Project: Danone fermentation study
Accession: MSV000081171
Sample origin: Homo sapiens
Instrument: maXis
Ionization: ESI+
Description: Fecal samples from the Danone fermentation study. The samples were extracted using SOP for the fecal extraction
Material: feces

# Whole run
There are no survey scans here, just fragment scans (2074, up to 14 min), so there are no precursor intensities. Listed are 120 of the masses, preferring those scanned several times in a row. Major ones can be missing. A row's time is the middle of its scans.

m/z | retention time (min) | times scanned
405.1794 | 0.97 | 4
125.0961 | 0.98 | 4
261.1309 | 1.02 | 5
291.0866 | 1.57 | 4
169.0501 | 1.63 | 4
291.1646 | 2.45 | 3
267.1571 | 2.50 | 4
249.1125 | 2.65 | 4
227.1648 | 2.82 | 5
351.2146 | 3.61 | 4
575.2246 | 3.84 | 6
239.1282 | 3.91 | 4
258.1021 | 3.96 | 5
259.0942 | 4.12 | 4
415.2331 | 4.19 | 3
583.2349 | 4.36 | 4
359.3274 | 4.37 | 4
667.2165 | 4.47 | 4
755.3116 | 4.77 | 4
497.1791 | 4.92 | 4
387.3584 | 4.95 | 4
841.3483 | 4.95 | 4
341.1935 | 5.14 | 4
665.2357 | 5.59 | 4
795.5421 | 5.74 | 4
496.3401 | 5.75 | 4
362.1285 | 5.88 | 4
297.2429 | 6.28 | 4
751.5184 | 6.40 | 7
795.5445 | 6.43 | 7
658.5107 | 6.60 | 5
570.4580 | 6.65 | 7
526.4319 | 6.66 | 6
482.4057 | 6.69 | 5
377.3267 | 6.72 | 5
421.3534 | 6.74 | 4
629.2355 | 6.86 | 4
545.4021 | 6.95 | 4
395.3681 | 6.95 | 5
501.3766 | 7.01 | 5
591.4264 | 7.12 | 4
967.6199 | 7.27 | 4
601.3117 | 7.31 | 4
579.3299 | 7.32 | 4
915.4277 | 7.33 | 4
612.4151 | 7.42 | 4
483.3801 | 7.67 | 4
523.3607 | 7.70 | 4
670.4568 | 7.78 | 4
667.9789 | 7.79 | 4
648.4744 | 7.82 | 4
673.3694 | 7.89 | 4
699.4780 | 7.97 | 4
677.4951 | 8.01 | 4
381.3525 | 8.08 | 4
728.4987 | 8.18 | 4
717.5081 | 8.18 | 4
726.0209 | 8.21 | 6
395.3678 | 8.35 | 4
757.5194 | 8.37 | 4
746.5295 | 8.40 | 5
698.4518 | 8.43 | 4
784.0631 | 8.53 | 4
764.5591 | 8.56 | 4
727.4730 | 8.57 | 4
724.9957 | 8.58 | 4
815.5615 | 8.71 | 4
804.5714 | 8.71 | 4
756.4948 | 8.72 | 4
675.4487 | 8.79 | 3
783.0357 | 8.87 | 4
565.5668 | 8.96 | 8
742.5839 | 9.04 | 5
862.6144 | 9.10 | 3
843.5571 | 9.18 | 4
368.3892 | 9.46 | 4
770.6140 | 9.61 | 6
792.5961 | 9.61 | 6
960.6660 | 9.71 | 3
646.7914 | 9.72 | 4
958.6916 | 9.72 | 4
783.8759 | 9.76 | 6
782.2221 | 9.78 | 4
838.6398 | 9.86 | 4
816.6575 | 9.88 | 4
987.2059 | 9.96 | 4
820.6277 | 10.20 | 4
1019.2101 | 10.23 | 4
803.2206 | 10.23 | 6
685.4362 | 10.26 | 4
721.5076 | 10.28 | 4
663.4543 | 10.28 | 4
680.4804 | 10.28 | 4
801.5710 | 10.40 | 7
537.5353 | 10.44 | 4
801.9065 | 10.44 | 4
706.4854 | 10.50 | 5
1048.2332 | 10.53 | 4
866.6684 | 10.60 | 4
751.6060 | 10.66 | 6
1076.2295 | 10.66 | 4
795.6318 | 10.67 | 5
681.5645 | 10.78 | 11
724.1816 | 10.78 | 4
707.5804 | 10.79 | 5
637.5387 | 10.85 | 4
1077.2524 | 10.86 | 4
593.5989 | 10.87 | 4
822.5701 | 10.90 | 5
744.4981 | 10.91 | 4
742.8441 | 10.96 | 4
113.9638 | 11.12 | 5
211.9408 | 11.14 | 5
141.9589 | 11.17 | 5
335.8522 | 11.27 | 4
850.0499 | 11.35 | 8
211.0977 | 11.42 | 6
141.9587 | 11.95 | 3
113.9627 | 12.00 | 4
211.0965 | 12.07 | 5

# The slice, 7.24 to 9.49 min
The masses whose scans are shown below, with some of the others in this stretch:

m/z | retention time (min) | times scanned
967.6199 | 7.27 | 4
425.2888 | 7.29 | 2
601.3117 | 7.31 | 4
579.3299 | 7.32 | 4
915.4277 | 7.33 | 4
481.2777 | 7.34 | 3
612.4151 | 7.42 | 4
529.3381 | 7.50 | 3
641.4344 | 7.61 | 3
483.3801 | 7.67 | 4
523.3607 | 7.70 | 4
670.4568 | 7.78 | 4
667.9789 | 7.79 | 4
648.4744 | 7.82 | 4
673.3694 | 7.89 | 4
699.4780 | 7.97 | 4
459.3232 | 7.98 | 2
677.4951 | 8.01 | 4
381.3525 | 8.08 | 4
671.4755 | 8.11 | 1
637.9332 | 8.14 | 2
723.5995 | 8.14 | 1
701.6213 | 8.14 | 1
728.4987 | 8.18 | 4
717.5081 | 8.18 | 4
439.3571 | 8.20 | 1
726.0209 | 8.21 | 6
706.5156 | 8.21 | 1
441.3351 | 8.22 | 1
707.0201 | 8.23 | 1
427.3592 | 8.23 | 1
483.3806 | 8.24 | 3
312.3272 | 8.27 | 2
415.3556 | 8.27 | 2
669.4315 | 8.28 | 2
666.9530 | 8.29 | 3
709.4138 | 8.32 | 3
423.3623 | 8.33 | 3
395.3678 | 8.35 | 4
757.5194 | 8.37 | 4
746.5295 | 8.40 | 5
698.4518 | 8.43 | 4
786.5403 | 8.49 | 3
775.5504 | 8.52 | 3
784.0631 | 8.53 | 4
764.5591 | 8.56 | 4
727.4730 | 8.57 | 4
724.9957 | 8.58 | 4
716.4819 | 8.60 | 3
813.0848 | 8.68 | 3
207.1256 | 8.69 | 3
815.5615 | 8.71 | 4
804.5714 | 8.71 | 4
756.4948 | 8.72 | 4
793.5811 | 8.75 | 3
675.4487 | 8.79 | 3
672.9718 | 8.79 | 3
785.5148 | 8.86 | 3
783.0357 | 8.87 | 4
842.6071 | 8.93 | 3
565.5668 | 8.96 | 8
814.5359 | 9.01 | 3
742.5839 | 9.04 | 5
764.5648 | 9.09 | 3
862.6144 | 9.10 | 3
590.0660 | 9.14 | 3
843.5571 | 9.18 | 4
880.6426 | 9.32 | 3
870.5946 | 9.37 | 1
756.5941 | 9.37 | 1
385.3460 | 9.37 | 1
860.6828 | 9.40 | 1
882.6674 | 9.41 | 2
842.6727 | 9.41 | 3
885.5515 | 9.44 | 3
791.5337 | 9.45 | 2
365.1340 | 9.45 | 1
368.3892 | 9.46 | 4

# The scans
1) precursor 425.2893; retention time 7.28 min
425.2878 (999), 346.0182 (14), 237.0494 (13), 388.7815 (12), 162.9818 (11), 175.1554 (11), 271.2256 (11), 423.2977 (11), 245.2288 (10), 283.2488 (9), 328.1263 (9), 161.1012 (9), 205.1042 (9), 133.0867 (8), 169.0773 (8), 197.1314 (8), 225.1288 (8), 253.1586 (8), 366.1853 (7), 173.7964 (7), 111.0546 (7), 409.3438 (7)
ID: Best ion formula, uncertain: C22H42NaO6+. This scan alone may not settle the call.

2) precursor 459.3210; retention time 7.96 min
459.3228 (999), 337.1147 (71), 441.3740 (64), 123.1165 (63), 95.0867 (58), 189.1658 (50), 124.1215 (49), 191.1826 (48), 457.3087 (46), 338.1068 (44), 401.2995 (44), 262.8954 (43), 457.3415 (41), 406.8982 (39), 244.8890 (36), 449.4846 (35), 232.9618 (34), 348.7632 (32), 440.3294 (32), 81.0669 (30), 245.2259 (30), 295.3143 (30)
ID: Best ion formula, uncertain: C30H44NaO2+. Another ion of the same compound would help confirm this.

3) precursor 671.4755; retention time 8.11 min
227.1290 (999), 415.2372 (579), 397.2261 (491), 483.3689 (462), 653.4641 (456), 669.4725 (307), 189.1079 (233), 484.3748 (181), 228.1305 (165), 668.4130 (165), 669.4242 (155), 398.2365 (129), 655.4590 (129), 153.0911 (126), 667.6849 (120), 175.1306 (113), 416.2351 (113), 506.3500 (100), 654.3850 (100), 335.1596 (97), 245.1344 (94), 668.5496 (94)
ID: Best ion formula, uncertain: C37H67O10+. This scan alone may not settle the call. Much of the strong signal is not assigned to this ion.

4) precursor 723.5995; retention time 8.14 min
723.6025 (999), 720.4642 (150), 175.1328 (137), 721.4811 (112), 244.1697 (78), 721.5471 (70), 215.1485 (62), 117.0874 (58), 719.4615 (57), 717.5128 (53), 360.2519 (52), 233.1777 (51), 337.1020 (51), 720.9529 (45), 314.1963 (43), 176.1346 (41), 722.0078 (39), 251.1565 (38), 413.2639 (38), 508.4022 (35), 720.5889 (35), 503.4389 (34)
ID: Best ion formula, uncertain: C44H80N2NaO4+. Another ion of the same compound would help confirm this.

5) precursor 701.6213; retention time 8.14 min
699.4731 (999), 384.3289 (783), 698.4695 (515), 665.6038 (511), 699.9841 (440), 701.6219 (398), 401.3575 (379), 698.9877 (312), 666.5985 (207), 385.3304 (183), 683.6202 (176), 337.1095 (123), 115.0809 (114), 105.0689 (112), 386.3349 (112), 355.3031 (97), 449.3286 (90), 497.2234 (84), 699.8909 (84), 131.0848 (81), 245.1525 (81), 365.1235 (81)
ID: Best ion formula, uncertain: C44H81N2O4+. This scan alone may not settle the call. Much of the strong signal is not assigned to this ion.

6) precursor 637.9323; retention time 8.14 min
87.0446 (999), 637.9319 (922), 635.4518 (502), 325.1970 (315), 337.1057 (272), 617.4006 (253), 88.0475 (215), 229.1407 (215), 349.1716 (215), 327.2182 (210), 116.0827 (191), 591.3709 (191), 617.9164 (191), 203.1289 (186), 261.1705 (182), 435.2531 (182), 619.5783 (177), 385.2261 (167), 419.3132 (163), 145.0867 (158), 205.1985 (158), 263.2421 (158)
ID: Low-mass fragments fit 145.0867 C7H13O3+, 87.0446 C4H7O2+. No confident formula. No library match.

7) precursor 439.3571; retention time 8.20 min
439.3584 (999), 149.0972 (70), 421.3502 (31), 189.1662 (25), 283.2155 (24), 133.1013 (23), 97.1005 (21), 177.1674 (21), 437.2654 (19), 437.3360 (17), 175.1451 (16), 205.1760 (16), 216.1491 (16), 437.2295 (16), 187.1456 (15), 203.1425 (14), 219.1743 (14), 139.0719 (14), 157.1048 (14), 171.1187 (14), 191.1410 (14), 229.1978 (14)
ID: Best ion formula, uncertain: C30H47O2+.

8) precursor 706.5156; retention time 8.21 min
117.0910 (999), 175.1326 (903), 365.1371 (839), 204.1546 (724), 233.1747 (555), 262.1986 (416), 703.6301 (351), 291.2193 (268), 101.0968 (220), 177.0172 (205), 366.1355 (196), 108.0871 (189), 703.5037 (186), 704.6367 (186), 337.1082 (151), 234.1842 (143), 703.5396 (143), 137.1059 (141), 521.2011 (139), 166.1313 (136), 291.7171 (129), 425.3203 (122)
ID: Low-mass fragments fit 117.0910 C6H13O2+, 101.0968 C6H13O+. No confident formula. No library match.

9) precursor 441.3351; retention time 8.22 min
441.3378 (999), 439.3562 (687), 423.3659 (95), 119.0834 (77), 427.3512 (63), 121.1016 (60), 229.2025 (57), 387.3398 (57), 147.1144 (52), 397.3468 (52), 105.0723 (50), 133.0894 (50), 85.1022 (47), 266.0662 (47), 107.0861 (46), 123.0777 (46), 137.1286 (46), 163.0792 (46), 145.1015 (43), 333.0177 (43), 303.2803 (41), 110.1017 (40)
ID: Best ion formula, uncertain: C29H45O3+. This scan alone may not settle the call.

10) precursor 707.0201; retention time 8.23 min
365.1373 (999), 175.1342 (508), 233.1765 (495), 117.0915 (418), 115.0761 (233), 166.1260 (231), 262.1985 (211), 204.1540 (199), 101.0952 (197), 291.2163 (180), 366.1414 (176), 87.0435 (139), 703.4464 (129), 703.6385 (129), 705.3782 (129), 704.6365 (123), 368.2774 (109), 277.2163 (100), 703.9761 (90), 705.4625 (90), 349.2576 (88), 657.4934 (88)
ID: Low-mass fragments fit 117.0915 C6H13O2+, 115.0761 C6H11O2+, 87.0435 C4H7O2+. No confident formula. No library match.

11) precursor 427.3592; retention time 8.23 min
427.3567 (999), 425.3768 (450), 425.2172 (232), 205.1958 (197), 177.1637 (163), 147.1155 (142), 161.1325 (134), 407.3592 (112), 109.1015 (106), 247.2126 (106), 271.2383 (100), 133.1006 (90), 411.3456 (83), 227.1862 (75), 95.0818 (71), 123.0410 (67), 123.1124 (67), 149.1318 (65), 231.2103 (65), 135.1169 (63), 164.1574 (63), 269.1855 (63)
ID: The ion is C29H47O2+. This scan alone may not settle the call.

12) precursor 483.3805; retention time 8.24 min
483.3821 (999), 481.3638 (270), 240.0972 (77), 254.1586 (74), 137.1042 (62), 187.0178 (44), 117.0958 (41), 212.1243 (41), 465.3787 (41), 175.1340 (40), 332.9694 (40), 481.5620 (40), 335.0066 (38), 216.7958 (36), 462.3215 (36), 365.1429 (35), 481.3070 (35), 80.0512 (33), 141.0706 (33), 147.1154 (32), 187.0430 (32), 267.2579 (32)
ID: Best ion formula, uncertain: C32H51O3+. This scan alone may not settle the call.

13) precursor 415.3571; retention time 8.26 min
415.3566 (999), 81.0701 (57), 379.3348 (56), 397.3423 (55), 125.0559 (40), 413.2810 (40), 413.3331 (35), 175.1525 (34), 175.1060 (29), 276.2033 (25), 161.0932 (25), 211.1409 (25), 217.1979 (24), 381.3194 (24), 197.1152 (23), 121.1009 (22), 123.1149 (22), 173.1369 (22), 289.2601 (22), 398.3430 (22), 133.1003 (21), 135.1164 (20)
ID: The ion is C28H47O2+.

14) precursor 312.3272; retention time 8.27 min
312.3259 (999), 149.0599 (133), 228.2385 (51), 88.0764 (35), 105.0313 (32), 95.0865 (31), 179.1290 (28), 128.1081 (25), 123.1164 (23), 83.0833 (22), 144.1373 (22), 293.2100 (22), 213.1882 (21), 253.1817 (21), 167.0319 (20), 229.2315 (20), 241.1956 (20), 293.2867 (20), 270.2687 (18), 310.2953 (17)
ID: Best ion formula, uncertain: C20H42NO+. This scan alone may not settle the call.

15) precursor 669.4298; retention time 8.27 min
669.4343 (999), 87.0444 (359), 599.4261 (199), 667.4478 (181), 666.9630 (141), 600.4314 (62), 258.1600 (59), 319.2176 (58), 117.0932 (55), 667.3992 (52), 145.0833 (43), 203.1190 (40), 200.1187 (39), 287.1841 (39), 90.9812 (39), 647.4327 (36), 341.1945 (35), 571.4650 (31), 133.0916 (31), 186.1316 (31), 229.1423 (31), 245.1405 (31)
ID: Low-mass fragments fit 87.0444 C4H7O2+. No confident formula. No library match.

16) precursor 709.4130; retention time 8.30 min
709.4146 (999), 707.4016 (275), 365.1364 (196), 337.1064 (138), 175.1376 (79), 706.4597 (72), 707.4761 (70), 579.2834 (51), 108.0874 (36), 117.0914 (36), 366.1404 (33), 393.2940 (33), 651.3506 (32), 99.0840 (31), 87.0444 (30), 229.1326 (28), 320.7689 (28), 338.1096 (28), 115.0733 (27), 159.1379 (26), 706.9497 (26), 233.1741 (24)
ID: Low-mass fragments fit 159.1379 C9H19O2+, 117.0914 C6H13O2+, 87.0444 C4H7O2+. No confident formula. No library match.

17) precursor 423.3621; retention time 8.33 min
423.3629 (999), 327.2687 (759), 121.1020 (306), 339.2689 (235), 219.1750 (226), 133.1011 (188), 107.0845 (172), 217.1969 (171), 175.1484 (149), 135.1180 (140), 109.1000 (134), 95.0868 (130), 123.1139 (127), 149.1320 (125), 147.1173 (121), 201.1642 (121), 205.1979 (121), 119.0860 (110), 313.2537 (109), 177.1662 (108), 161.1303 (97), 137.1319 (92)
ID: Likely formula C30H46O ([M+H]+, ion C30H47O+). (p = 0.82).
Fragment ions: 107.0845: C8H11+ | 119.0860: C9H11+ | 121.1020: C9H13+ | 133.1011: C10H13+ | 137.1319: C10H17+ | 147.1173: C11H15+ | 149.1320: C11H17+ | 175.1484: C13H19+ | 201.1642: C15H21+ | 219.1750: C15H23O+ | 313.2537: C22H33O+ | 327.2687: C23H35O+ (C7H12 lost) | 339.2689: C24H35O+ (C6H12 lost) | 423.3629: precursor

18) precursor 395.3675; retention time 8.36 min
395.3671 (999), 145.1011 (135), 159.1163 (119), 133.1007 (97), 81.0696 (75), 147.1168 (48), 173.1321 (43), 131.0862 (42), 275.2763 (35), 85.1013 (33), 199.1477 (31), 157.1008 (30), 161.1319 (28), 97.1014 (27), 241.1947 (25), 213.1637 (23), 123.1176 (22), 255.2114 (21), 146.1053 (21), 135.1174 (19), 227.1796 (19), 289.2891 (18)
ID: Best ion formula, uncertain: C29H47+. (p = 0.88). Class: Steroids and steroid derivatives.
Candidates, with the chance of each: Ikshusterol, CCC(CCC(C)C1CCC2C3C(O)C=C4CC(O)CCC4(C)C3CCC12C)C(C)C as [M+H-2H2O]+ 19% | Stigmast-4-ene-3,6-diol, CCC(CCC(C)C1CCC2C3CC(O)C4=CC(O)CCC4(C)C3CCC12C)C(C)C as [M+H-2H2O]+ 4% | CCC(CCC(C)C1CCC2C3C=CC4=CC=CCC4(C)C3CCC12C)C(C)C as [M+H]+ 4% | something else 73%
Fragment ions: 81.0696: C6H9+ | 85.1013: C6H13+ | 97.1014: C7H13+ | 123.1176: C9H15+ | 131.0862: C10H11+ | 133.1007: C10H13+ | 135.1174: C10H15+ | 145.1011: C11H13+ | 147.1168: C11H15+ | 157.1008: C12H13+ | 159.1163: C12H15+ | 161.1319: C12H17+ | 173.1321: C13H17+ | 199.1477: C15H19+ | 213.1637: C16H21+ | 227.1796: C17H23+ | 241.1947: C18H25+ | 255.2114: C19H27+ | 289.2891: C21H37+ | 395.3671: precursor

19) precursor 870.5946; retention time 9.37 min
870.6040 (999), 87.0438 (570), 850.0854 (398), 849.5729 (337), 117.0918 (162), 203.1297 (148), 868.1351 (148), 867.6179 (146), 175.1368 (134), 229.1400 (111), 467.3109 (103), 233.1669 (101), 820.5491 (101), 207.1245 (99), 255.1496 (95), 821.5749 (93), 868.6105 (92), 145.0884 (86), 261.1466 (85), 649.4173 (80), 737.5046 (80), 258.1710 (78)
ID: Low-mass fragments fit 117.0918 C6H13O2+, 87.0438 C4H7O2+. No confident formula. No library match.

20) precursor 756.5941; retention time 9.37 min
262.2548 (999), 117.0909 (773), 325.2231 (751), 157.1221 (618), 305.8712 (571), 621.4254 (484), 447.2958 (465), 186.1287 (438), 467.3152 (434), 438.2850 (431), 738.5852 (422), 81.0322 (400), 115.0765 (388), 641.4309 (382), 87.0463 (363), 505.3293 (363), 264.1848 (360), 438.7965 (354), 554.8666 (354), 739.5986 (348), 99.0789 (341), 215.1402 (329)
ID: Mass differences fit H2O to 738.5852. Low-mass fragments fit 117.0909 C6H13O2+. No confident formula. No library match.

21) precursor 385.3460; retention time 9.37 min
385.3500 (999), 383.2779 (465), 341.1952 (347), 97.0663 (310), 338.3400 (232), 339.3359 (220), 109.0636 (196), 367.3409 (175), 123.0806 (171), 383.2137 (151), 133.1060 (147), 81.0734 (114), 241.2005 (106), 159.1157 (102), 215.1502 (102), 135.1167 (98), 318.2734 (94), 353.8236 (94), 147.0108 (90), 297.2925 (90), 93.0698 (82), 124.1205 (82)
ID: Low-mass fragments fit 159.1157 C12H15+, 135.1167 C10H15+, 123.0806 C8H11O+, 93.0698 C7H9+. No confident formula. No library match.

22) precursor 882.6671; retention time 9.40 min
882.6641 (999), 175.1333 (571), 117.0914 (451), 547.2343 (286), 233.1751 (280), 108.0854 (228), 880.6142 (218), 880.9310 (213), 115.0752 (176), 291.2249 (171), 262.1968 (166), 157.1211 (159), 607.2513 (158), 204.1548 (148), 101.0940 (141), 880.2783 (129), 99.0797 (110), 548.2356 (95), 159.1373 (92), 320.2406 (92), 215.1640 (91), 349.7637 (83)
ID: Low-mass fragments fit 117.0914 C6H13O2+. No confident formula. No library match.

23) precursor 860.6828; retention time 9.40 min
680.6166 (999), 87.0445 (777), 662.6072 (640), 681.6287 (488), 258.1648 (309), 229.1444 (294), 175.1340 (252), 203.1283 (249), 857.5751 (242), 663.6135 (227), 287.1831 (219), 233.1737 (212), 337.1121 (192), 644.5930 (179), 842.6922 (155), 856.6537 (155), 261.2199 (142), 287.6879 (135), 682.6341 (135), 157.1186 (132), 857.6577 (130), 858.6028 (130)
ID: Best ion formula, uncertain: C48H94NO11+. (p = 0.59).
Fragment ions: 87.0445: C4H7O2+ | 203.1283: C10H19O4+ | 229.1444: C12H21O4+ | 233.1737: C12H25O4+ | 261.2199: C18H29O+ | 337.1121: C13H21O10+ | 662.6072: C42H80NO4+ | 680.6166: C42H82NO5+

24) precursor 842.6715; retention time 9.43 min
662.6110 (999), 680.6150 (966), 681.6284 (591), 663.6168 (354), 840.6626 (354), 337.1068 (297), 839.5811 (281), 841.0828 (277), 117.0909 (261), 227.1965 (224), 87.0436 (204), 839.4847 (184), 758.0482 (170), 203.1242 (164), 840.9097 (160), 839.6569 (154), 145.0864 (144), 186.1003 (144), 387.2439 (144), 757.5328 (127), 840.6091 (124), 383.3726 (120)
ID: Likely formula C48H91NO10 ([M+H]+, ion C48H92NO10+).

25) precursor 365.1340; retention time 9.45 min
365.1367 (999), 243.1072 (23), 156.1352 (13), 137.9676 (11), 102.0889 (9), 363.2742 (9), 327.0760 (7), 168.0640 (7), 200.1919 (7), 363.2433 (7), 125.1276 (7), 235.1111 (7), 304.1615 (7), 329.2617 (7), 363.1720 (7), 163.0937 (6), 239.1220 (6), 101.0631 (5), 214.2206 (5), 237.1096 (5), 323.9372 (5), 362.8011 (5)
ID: Best ion formula, uncertain: C20H22NaO5+. This scan alone may not settle the call.

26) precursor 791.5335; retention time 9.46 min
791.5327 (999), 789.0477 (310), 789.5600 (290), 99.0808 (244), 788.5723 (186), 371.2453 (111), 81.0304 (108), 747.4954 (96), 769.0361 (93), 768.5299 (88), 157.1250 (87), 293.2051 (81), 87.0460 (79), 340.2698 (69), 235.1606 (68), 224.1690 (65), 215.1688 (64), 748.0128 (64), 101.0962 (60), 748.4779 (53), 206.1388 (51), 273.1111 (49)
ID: Low-mass fragments fit 101.0962 C6H13O+, 99.0808 C6H11O+. No confident formula. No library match.

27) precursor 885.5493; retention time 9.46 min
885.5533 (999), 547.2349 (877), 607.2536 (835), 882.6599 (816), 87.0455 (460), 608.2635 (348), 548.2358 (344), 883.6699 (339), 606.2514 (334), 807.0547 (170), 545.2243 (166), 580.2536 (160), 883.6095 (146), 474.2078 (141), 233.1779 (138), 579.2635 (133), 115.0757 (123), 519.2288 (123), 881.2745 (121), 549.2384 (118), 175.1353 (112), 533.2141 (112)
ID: Likely formula C55H72N4O6 ([M+H]+, ion C55H73N4O6+).

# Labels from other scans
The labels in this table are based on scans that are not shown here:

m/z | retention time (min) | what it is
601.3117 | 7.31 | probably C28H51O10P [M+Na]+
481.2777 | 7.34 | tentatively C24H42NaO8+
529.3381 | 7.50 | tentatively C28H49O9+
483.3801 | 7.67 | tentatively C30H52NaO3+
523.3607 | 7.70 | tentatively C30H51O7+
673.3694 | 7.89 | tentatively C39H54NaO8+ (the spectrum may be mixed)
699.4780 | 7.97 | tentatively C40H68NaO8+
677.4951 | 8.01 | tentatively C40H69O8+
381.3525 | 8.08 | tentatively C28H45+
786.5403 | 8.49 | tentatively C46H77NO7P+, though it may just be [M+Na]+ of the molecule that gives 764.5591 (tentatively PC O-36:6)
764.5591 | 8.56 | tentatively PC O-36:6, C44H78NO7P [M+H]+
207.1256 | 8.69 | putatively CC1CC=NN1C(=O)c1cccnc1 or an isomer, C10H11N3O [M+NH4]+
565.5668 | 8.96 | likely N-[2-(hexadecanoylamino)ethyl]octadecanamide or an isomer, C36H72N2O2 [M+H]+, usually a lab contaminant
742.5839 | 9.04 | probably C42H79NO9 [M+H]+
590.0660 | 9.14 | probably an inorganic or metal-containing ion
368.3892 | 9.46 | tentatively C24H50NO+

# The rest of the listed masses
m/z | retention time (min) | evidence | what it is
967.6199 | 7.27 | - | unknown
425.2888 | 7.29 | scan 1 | tentatively C22H42NaO6+
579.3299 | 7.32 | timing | probably [M+H]+ of the molecule that gives 601.3117 (C28H51O10P)
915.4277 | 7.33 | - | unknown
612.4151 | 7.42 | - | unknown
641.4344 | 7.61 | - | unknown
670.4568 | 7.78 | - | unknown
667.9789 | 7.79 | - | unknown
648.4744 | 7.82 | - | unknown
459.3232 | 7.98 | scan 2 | tentatively C30H44NaO2+
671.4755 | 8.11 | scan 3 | tentatively C37H67O10+ (the spectrum may be mixed)
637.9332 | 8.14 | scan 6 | unknown
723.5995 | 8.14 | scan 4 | tentatively C44H80N2NaO4+
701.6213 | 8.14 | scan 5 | tentatively C44H81N2O4+ (the spectrum may be mixed)
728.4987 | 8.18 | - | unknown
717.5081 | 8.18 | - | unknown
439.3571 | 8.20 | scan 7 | tentatively C30H47O2+
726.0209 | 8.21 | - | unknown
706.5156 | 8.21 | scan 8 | unknown
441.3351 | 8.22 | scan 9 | tentatively C29H45O3+
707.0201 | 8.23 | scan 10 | unknown
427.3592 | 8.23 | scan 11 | probably C29H47O2+
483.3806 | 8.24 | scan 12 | tentatively C32H51O3+
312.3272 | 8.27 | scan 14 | tentatively C20H42NO+
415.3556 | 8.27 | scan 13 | probably C28H47O2+
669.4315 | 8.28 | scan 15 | unknown
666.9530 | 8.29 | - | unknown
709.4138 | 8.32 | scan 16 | unknown
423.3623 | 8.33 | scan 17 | probably C30H46O [M+H]+
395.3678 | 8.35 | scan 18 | tentatively C29H47+
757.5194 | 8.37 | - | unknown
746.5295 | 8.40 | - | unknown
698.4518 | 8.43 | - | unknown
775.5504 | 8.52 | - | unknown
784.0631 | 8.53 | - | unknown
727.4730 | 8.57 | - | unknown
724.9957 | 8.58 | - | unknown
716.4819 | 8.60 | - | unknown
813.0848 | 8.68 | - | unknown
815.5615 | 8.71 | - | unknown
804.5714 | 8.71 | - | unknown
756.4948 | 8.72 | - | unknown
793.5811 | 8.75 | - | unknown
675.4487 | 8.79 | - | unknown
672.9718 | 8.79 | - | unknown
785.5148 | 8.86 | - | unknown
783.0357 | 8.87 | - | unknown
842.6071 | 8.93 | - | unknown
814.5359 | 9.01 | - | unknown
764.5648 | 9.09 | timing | probably [M+Na]+ of the molecule that gives 742.5839 (C42H79NO9)
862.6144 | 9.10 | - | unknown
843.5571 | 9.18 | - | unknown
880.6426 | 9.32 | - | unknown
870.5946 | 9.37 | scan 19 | unknown
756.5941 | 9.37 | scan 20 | unknown
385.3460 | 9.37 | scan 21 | unknown
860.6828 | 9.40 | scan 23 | tentatively C48H94NO11+
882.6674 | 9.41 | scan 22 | unknown
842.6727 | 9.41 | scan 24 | probably C48H91NO10 [M+H]+
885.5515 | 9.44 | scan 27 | probably C55H72N4O6 [M+H]+
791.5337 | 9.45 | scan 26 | unknown
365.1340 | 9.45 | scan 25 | tentatively C20H22NaO5+

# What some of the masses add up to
- At 7.31 min, 2 masses probably come from one molecule, C28H51O10P: 601.3117 [M+Na]+ and 579.3299 [M+H]+.
- At 9.04 min, 2 masses probably come from one molecule, C42H79NO9: 742.5839 [M+H]+ and 764.5648 [M+Na]+.